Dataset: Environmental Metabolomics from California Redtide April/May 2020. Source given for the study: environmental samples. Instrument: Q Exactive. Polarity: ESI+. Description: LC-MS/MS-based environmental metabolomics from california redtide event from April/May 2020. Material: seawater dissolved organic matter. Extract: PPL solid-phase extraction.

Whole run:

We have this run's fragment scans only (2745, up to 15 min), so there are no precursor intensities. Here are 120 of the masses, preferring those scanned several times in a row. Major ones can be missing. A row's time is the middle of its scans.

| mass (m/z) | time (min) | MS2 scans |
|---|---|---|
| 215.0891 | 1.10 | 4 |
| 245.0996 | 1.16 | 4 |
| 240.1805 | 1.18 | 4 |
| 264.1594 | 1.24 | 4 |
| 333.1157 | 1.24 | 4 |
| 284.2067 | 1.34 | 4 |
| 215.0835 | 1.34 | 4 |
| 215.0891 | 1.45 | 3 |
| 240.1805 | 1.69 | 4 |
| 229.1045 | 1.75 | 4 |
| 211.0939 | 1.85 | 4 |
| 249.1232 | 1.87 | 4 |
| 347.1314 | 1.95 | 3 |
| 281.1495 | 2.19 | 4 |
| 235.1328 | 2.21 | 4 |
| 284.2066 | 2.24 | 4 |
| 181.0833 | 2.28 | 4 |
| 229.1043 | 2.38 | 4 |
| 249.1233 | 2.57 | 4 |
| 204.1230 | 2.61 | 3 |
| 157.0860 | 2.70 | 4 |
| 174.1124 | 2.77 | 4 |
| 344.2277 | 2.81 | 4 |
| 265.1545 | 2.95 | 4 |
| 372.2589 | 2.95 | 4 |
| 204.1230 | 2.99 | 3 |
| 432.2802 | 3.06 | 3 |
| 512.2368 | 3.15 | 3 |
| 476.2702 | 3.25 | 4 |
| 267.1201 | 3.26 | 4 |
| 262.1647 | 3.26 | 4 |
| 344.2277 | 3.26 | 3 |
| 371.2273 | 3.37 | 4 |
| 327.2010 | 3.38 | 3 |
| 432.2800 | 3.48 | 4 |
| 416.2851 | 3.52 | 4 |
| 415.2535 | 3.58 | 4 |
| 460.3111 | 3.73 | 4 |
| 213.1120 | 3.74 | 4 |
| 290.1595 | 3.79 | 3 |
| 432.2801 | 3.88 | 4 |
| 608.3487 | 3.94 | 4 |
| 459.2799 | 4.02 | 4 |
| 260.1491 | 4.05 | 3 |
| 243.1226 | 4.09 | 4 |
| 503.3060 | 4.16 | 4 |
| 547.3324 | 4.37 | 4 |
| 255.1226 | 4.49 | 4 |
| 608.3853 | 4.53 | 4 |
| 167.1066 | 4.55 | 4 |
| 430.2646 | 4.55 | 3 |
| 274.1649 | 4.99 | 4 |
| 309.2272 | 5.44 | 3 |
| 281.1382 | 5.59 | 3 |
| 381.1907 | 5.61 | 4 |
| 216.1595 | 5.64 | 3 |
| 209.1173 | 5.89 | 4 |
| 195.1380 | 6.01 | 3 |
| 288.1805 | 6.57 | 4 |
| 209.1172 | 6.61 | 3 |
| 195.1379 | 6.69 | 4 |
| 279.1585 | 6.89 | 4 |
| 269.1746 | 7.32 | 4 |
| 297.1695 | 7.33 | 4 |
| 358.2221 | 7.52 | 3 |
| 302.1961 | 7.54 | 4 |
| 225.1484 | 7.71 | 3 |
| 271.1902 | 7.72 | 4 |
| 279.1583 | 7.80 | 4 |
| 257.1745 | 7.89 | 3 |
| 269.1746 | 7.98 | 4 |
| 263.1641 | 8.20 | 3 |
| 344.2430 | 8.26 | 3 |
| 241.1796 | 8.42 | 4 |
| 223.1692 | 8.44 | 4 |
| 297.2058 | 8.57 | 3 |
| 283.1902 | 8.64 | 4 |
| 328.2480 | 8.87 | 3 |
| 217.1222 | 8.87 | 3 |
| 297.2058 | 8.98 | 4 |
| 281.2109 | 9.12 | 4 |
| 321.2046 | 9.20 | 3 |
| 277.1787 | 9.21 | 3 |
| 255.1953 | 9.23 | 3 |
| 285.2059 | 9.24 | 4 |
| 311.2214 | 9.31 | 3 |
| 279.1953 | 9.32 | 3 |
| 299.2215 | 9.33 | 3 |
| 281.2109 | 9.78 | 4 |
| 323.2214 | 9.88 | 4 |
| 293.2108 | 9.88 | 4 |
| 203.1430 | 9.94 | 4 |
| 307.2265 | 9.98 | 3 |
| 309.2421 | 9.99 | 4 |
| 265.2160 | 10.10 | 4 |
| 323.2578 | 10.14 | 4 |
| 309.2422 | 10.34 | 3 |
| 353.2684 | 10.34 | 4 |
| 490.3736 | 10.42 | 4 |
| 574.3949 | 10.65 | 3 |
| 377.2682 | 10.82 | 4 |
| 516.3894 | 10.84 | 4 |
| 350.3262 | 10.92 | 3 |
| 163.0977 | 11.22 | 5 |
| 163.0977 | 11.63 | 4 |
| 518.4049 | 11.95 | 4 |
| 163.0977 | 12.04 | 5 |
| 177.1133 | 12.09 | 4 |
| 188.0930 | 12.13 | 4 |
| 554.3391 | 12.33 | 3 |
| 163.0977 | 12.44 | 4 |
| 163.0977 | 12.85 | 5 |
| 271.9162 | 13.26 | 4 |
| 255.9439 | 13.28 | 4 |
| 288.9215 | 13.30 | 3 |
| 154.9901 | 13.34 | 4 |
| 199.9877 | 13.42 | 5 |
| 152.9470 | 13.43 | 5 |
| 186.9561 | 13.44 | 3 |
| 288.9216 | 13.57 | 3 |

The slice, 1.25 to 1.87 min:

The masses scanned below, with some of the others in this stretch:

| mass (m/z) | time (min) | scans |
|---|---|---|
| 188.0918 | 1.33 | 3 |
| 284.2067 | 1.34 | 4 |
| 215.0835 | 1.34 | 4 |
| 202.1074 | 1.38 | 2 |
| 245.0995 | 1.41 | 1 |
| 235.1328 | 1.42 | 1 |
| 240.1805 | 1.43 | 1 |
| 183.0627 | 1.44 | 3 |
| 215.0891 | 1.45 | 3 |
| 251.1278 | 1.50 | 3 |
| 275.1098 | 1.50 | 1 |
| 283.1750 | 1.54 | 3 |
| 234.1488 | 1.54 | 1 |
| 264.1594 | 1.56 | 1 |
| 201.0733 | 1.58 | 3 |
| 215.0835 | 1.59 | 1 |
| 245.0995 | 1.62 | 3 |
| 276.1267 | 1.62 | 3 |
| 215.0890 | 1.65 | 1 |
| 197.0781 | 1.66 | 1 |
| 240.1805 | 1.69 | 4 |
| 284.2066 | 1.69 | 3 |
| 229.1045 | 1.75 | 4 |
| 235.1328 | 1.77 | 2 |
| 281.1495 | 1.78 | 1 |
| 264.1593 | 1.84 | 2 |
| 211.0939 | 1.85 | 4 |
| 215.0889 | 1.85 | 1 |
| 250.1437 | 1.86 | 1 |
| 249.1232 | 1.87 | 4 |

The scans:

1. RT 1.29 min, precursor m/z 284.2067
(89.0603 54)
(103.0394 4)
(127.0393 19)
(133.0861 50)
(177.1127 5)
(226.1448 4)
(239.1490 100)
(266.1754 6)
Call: Ion C12H30NO6+, likely [M+NH4]+ of C12H26O6; structure open. Confidence 0.89.
Annotated peaks: 89.0603 C4H9O2+; 103.0394 C4H7O3+; 127.0393 C6H7O3+; 239.1490 C10H23O6+ (loss of C2H7N)

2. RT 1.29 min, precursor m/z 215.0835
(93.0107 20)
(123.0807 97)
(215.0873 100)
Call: Ranked ion formulas (unconfirmed): C11H16ClO2+, score 0.18. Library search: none.

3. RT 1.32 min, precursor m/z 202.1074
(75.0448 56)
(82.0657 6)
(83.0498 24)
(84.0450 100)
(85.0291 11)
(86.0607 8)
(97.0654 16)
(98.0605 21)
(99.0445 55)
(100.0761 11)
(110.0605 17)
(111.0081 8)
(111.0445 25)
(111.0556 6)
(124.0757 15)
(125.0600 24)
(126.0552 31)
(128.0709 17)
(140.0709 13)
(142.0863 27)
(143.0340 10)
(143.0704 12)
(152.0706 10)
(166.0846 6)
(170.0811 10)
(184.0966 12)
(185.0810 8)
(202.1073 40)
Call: Ion formula C9H16NO4+; adduct and structure open. Confidence 1.00.
Annotated peaks: 75.0448 C3H7O2+ (loss of C6H9NO2); 82.0657 C5H8N+ (loss of C4H8O4); 83.0498 C5H7O+ (loss of C4H9NO3); 84.0450 C4H6NO+ (loss of C5H10O3); 85.0291 C4H5O2+ (loss of C5H11NO2); 86.0607 C4H8NO+ (loss of C5H8O3); 97.0654 C6H9O+ (loss of C3H7NO3); 98.0605 C5H8NO+ (loss of C4H8O3); 99.0445 C5H7O2+ (loss of C4H9NO2); 100.0761 C5H10NO+ (loss of C4H6O3); 110.0605 C6H8NO+ (loss of C3H8O3); 111.0081 C5H3O3+; 111.0445 C6H7O2+ (loss of C3H9NO2); 124.0757 C7H10NO+ (loss of C2H6O3); 125.0600 C7H9O2+ (loss of C2H7NO2); 126.0552 C6H8NO2+ (loss of C3H8O2); 128.0709 C6H10NO2+ (loss of C3H6O2); 140.0709 C7H10NO2+ (loss of C2H6O2); 142.0863 C7H12NO2+ (loss of C2H4O2); 143.0340 C6H7O4+ (loss of C3H9N); 143.0704 C7H11O3+ (loss of C2H5NO); 152.0706 C8H10NO2+; 170.0811 C8H12NO3+ (loss of CH4O); 184.0966 C9H14NO3+ (loss of H2O); 185.0810 C9H13O4+ (loss of NH3); 202.1073 C9H16NO4+ (precursor)

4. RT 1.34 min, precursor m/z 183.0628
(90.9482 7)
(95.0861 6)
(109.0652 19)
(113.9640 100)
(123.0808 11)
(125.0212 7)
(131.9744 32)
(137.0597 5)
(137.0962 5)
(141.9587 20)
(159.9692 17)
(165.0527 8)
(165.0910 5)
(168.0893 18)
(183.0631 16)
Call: Ion C7H12NaO4+, likely [M+Na]+ of C7H12O4; structure open. Much of the strong signal is not assigned to this ion.

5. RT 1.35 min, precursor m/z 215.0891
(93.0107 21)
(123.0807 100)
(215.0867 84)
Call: Ranked ion formulas (unconfirmed): C8H16NaO5+, score 0.13. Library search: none.

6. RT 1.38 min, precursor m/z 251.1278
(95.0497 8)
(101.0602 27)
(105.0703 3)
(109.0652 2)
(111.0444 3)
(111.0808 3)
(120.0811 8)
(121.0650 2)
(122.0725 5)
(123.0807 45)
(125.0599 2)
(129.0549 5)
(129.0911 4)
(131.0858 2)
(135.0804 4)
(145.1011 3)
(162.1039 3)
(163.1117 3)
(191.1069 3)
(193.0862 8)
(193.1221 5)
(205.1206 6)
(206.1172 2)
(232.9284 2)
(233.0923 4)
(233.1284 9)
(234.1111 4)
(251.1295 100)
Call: Ranked ion formulas (unconfirmed): C14H19O4+, score 0.86. Top candidate: [M+H]+ of C14H18O4. Assuming C14H19O4+: assigned product ions: 193.1221 C12H17O2+, 193.0862 C11H13O3+, 191.1069 C12H15O2+, 163.1117 C11H15O+, 145.1011 C11H13+, 131.0858 C10H11+, 129.0911 C7H13O2+, 129.0549 C6H9O3+, 125.0599 C7H9O2+, 121.0650 C8H9O+, 111.0808 C7H11O+, 111.0444 C6H7O2+, 109.0652 C7H9O+, 105.0703 C8H9+, 101.0602 C5H9O2+, 95.0497 C6H7O+. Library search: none.

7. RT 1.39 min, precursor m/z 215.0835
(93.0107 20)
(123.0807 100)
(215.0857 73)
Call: Ranked ion formulas (unconfirmed): C11H16ClO2+, score 0.18. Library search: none.

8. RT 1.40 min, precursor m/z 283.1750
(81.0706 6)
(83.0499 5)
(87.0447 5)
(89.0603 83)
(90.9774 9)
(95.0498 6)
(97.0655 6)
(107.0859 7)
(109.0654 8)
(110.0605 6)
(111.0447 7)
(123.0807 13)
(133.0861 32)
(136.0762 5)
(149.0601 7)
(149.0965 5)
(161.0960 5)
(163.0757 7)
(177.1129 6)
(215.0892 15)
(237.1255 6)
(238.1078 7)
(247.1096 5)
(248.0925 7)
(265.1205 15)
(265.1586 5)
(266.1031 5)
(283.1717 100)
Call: Ranked ion formulas (unconfirmed): C12H27O7+, score 0.70. Top candidate: [M+H]+ of C12H26O7. Assuming C12H27O7+: assigned product ions: 177.1129 C8H17O4+, 149.0601 C9H9O2+, 111.0447 C6H7O2+, 109.0654 C7H9O+, 107.0859 C8H11+, 97.0655 C6H9O+, 95.0498 C6H7O+, 89.0603 C4H9O2+, 87.0447 C4H7O2+, 83.0499 C5H7O+, 81.0706 C6H9+. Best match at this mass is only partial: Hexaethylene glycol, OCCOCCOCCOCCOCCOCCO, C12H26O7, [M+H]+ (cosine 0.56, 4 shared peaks).

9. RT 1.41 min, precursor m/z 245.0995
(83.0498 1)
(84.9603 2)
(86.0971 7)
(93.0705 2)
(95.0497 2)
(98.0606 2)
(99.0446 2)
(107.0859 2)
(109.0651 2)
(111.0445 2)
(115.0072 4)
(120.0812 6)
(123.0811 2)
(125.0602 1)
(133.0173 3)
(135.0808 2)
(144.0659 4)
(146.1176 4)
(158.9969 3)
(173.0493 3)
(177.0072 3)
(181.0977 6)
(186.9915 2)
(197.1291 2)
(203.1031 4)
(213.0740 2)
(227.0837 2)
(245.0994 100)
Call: Mass differences fit CH4O to 213.0740. By mass alone: 120.0812 C8H10N+, 109.0651 C7H9O+, 107.0859 C8H11+, 98.0606 C5H8NO+, 95.0497 C6H7O+, 93.0705 C7H9+, 83.0498 C5H7O+. Commonly read as 120.0812 (phenylalanine immonium), though other structures fit. Formula: undetermined. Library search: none.

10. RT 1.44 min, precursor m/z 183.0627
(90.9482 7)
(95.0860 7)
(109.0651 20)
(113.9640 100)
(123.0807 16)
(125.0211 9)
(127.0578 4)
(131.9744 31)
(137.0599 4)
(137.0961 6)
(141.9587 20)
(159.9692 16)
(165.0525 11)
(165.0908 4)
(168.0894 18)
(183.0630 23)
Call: Ion C7H12NaO4+, likely [M+Na]+ of C7H12O4; structure open. Much of the strong signal is not assigned to this ion.

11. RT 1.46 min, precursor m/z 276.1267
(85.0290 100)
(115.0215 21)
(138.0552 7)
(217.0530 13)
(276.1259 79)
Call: Best ion formula, uncertain: C12H22NO4S+. Confidence 0.88.
Annotated peaks: 85.0290 C4H5O2+ (loss of C8H17NO2S); 115.0215 C5H7OS+ (loss of C7H15NO3); 138.0552 C7H8NO2+; 217.0530 C9H13O4S+ (loss of C3H9N); 276.1259 C12H22NO4S+ (precursor)

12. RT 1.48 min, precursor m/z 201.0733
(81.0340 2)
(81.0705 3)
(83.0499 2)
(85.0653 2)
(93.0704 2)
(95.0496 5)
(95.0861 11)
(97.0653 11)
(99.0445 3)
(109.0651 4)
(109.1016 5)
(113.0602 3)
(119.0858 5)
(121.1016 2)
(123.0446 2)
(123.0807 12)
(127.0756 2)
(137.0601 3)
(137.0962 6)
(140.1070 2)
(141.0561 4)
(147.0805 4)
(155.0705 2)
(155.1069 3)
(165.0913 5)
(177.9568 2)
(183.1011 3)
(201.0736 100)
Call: By mass alone: 85.0653 C5H9O+. Formula: undetermined. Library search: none.

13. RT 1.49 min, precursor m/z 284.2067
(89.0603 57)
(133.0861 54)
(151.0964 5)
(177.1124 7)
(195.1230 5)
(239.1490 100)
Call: [M+NH4]+ of C12H26O6; best candidate, uncertain: 3,6,9,12,15-Pentaoxaheptadecan-1-ol, CCOCCOCCOCCOCCOCCO. Confidence 0.54. Likely class: Organooxygen compounds.
Ranked candidates for C12H26O6 [M+NH4]+: 3,6,9,12,15-Pentaoxaheptadecan-1-ol, CCOCCOCCOCCOCCOCCO 0.54; something else 0.46
Annotated peaks: 89.0603 C4H9O2+; 151.0964 C6H15O4+ (loss of C6H15NO2); 195.1230 C8H19O5+ (loss of C4H11NO); 239.1490 C10H23O6+ (loss of C2H7N)

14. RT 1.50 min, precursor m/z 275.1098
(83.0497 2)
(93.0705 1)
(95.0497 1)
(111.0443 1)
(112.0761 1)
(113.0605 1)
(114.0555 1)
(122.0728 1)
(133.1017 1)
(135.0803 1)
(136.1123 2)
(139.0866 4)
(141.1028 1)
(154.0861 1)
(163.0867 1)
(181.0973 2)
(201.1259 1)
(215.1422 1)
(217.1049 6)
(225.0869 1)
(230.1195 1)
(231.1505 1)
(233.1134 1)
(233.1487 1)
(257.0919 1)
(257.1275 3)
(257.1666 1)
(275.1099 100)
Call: By mass alone: 163.0867 C9H11N2O+, 139.0866 C7H11N2O+, 111.0443 C6H7O2+, 95.0497 C6H7O+, 93.0705 C7H9+, 83.0497 C5H7O+. Formula: undetermined. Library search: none.

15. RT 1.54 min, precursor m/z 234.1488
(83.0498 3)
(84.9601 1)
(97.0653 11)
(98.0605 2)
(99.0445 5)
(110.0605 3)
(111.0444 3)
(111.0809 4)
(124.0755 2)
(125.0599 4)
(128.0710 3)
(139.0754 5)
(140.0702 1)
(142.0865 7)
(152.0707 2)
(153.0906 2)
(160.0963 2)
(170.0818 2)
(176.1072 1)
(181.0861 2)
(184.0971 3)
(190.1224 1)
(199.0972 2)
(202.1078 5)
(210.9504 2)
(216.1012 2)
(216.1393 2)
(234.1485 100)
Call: Ion formula C14H20NO2+; adduct and structure open. Confidence 0.97.
Annotated peaks: 83.0498 C5H7O+ (loss of C9H13NO); 97.0653 C6H9O+ (loss of C8H11NO); 98.0605 C5H8NO+ (loss of C9H12O); 99.0445 C5H7O2+ (loss of C9H13N); 110.0605 C6H8NO+ (loss of C8H12O); 111.0444 C6H7O2+ (loss of C8H13N); 111.0809 C7H11O+ (loss of C7H9NO); 124.0755 C7H10NO+ (loss of C7H10O); 125.0599 C7H9O2+ (loss of C7H11N); 128.0710 C6H10NO2+ (loss of C8H10); 139.0754 C8H11O2+ (loss of C6H9N); 140.0702 C7H10NO2+ (loss of C7H10); 142.0865 C7H12NO2+ (loss of C7H8); 152.0707 C8H10NO2+ (loss of C6H10); 153.0906 C9H13O2+ (loss of C5H7N); 176.1072 C11H14NO+ (loss of C3H6O); 190.1224 C12H16NO+ (loss of C2H4O); 216.1393 C14H18NO+ (loss of H2O); 234.1485 C14H20NO2+ (precursor)

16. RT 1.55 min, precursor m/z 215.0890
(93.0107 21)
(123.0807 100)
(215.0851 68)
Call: Ranked ion formulas (unconfirmed): C8H16NaO5+, score 0.23. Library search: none.

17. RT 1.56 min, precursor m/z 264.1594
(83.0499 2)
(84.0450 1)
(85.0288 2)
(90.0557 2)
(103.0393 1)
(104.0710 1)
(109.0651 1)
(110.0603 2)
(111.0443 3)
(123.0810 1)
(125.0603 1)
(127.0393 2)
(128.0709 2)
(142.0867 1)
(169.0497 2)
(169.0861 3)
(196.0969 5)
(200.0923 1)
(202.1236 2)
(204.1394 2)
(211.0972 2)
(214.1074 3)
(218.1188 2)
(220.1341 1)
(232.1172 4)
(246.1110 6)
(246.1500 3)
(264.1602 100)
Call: Best ion formula, uncertain: C15H22NO3+. Confidence 0.78.
Annotated peaks: 83.0499 C5H7O+ (loss of C10H15NO2); 84.0450 C4H6NO+ (loss of C11H16O2); 85.0288 C4H5O2+ (loss of C11H17NO); 90.0557 C3H8NO2+ (loss of C12H14O); 103.0393 C4H7O3+ (loss of C11H15N); 104.0710 C4H10NO2+ (loss of C11H12O); 109.0651 C7H9O+ (loss of C8H13NO2); 110.0603 C6H8NO+ (loss of C9H14O2); 111.0443 C6H7O2+ (loss of C9H15NO); 125.0603 C7H9O2+ (loss of C8H13NO); 127.0393 C6H7O3+ (loss of C9H15N); 128.0709 C6H10NO2+ (loss of C9H12O); 142.0867 C7H12NO2+ (loss of C8H10O); 169.0861 C9H13O3+ (loss of C6H9N); 196.0969 C10H14NO3+ (loss of C5H8); 202.1236 C13H16NO+ (loss of C2H6O2); 204.1394 C13H18NO+ (loss of C2H4O2); 218.1188 C13H16NO2+ (loss of C2H6O); 220.1341 C13H18NO2+ (loss of C2H4O); 246.1500 C15H20NO2+ (loss of H2O); 264.1602 C15H22NO3+ (precursor)

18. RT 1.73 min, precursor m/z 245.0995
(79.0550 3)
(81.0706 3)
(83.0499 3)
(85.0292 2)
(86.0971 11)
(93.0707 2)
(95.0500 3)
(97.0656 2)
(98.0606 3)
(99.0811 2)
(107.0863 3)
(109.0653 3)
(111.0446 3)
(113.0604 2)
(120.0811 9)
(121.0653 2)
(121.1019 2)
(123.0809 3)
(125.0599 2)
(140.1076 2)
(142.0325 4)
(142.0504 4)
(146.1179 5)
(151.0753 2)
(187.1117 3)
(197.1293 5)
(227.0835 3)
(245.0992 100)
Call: By mass alone: 121.0653 C8H9O+, 120.0811 C8H10N+, 109.0653 C7H9O+, 107.0863 C8H11+, 99.0811 C6H11O+, 81.0706 C6H9+, 79.0550 C6H7+. Commonly read as 120.0811 (phenylalanine immonium), though other structures fit. Formula: undetermined. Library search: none.

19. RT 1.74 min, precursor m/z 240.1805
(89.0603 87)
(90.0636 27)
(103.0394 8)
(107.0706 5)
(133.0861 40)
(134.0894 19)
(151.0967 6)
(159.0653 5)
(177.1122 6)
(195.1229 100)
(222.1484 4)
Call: Likely 3,6,9,12-Tetraoxatetradecan-1-ol, CCOCCOCCOCCOCCO (C10H22O5, [M+NH4]+). Confidence 0.71. Likely class: Organooxygen compounds.
Ranked candidates for C10H22O5 [M+NH4]+: 3,6,9,12-Tetraoxatetradecan-1-ol, CCOCCOCCOCCOCCO 0.71; something else 0.29
Annotated peaks: 89.0603 C4H9O2+; 103.0394 C4H7O3+; 107.0706 C4H11O3+ from *OCCOCCO; 151.0967 C6H15O4+ from *OCCOCCOCCO; 177.1122 C8H17O4+; 195.1229 C8H19O5+ (loss of C2H7N)

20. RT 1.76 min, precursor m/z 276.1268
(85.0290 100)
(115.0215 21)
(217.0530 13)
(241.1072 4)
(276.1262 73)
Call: Best ion formula, uncertain: C12H22NO4S+. Confidence 0.88.
Annotated peaks: 85.0290 C4H5O2+ (loss of C8H17NO2S); 115.0215 C5H7OS+ (loss of C7H15NO3); 217.0530 C9H13O4S+ (loss of C3H9N); 276.1262 C12H22NO4S+ (precursor)

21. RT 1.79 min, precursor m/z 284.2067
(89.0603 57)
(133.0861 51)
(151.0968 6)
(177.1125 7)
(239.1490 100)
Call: [M+NH4]+ of C12H26O6; best candidate, uncertain: 3,6,9,12,15-Pentaoxaheptadecan-1-ol, CCOCCOCCOCCOCCOCCO. Confidence 0.54. Likely class: Organooxygen compounds.
Ranked candidates for C12H26O6 [M+NH4]+: 3,6,9,12,15-Pentaoxaheptadecan-1-ol, CCOCCOCCOCCOCCOCCO 0.54; something else 0.46
Annotated peaks: 89.0603 C4H9O2+; 151.0968 C6H15O4+ (loss of C6H15NO2); 239.1490 C10H23O6+ (loss of C2H7N)

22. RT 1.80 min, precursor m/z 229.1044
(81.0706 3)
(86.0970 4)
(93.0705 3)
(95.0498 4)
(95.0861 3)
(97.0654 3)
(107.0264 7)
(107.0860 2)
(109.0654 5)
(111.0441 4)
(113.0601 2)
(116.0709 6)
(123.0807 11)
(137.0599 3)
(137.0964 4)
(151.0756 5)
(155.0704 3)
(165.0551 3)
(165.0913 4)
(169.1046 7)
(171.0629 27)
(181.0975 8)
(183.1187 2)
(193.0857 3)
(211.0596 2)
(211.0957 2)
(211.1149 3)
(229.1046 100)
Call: By mass alone: 155.0704 C8H11O3+, 93.0705 C7H9+. Formula: undetermined. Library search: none.

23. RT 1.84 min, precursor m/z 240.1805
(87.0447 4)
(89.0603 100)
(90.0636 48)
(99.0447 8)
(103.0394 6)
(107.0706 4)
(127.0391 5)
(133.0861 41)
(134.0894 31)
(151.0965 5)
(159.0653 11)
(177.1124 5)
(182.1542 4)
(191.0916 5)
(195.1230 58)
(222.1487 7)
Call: Likely 3,6,9,12-Tetraoxatetradecan-1-ol, CCOCCOCCOCCOCCO (C10H22O5, [M+NH4]+). Confidence 0.73. Likely class: Organooxygen compounds.
Ranked candidates for C10H22O5 [M+NH4]+: 3,6,9,12-Tetraoxatetradecan-1-ol, CCOCCOCCOCCOCCO 0.73; something else 0.27
Annotated peaks: 87.0447 C4H7O2+; 89.0603 C4H9O2+; 99.0447 C5H7O2+; 103.0394 C4H7O3+; 107.0706 C4H11O3+ from *OCCOCCO; 151.0965 C6H15O4+ from *OCCOCCOCCO; 177.1124 C8H17O4+; 195.1230 C8H19O5+ (loss of C2H7N)

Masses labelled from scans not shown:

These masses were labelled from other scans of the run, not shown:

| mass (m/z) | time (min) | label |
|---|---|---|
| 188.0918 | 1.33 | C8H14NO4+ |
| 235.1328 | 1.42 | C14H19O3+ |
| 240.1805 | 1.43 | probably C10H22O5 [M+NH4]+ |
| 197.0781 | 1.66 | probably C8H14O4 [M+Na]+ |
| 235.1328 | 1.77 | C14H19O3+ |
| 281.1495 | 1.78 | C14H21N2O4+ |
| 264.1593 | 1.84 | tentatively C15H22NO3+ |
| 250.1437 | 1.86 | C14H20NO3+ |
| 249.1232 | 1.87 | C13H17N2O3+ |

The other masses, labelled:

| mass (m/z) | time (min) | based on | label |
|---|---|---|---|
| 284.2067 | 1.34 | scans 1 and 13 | tentatively 3,6,9,12,15-Pentaoxaheptadecan-1-ol, C12H26O6 [M+NH4]+, usually a lab contaminant |
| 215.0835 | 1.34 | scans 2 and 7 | unknown |
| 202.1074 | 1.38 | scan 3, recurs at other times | C9H16NO4+ (perhaps background, or a peak's tail) |
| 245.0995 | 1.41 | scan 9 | unknown |
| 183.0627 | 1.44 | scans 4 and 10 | probably C7H12O4 [M+Na]+ (the spectrum may be mixed) |
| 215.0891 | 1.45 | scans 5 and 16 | unknown |
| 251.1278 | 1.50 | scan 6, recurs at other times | unknown (perhaps background, or a peak's tail) |
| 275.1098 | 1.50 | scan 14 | unknown |
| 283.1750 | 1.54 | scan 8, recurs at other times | unknown (perhaps background, or a peak's tail) |
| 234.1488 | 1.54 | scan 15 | C14H20NO2+ |
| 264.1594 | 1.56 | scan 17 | tentatively C15H22NO3+ |
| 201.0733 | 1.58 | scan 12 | unknown |
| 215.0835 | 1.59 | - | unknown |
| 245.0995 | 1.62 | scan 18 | unknown |
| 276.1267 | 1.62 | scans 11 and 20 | tentatively C12H22NO4S+ |
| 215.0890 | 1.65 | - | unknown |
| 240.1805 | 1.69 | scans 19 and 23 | likely 3,6,9,12-Tetraoxatetradecan-1-ol, C10H22O5 [M+NH4]+, usually a lab contaminant |
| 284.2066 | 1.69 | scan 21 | tentatively 3,6,9,12,15-Pentaoxaheptadecan-1-ol, C12H26O6 [M+NH4]+, usually a lab contaminant |
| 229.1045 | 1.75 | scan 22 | unknown |
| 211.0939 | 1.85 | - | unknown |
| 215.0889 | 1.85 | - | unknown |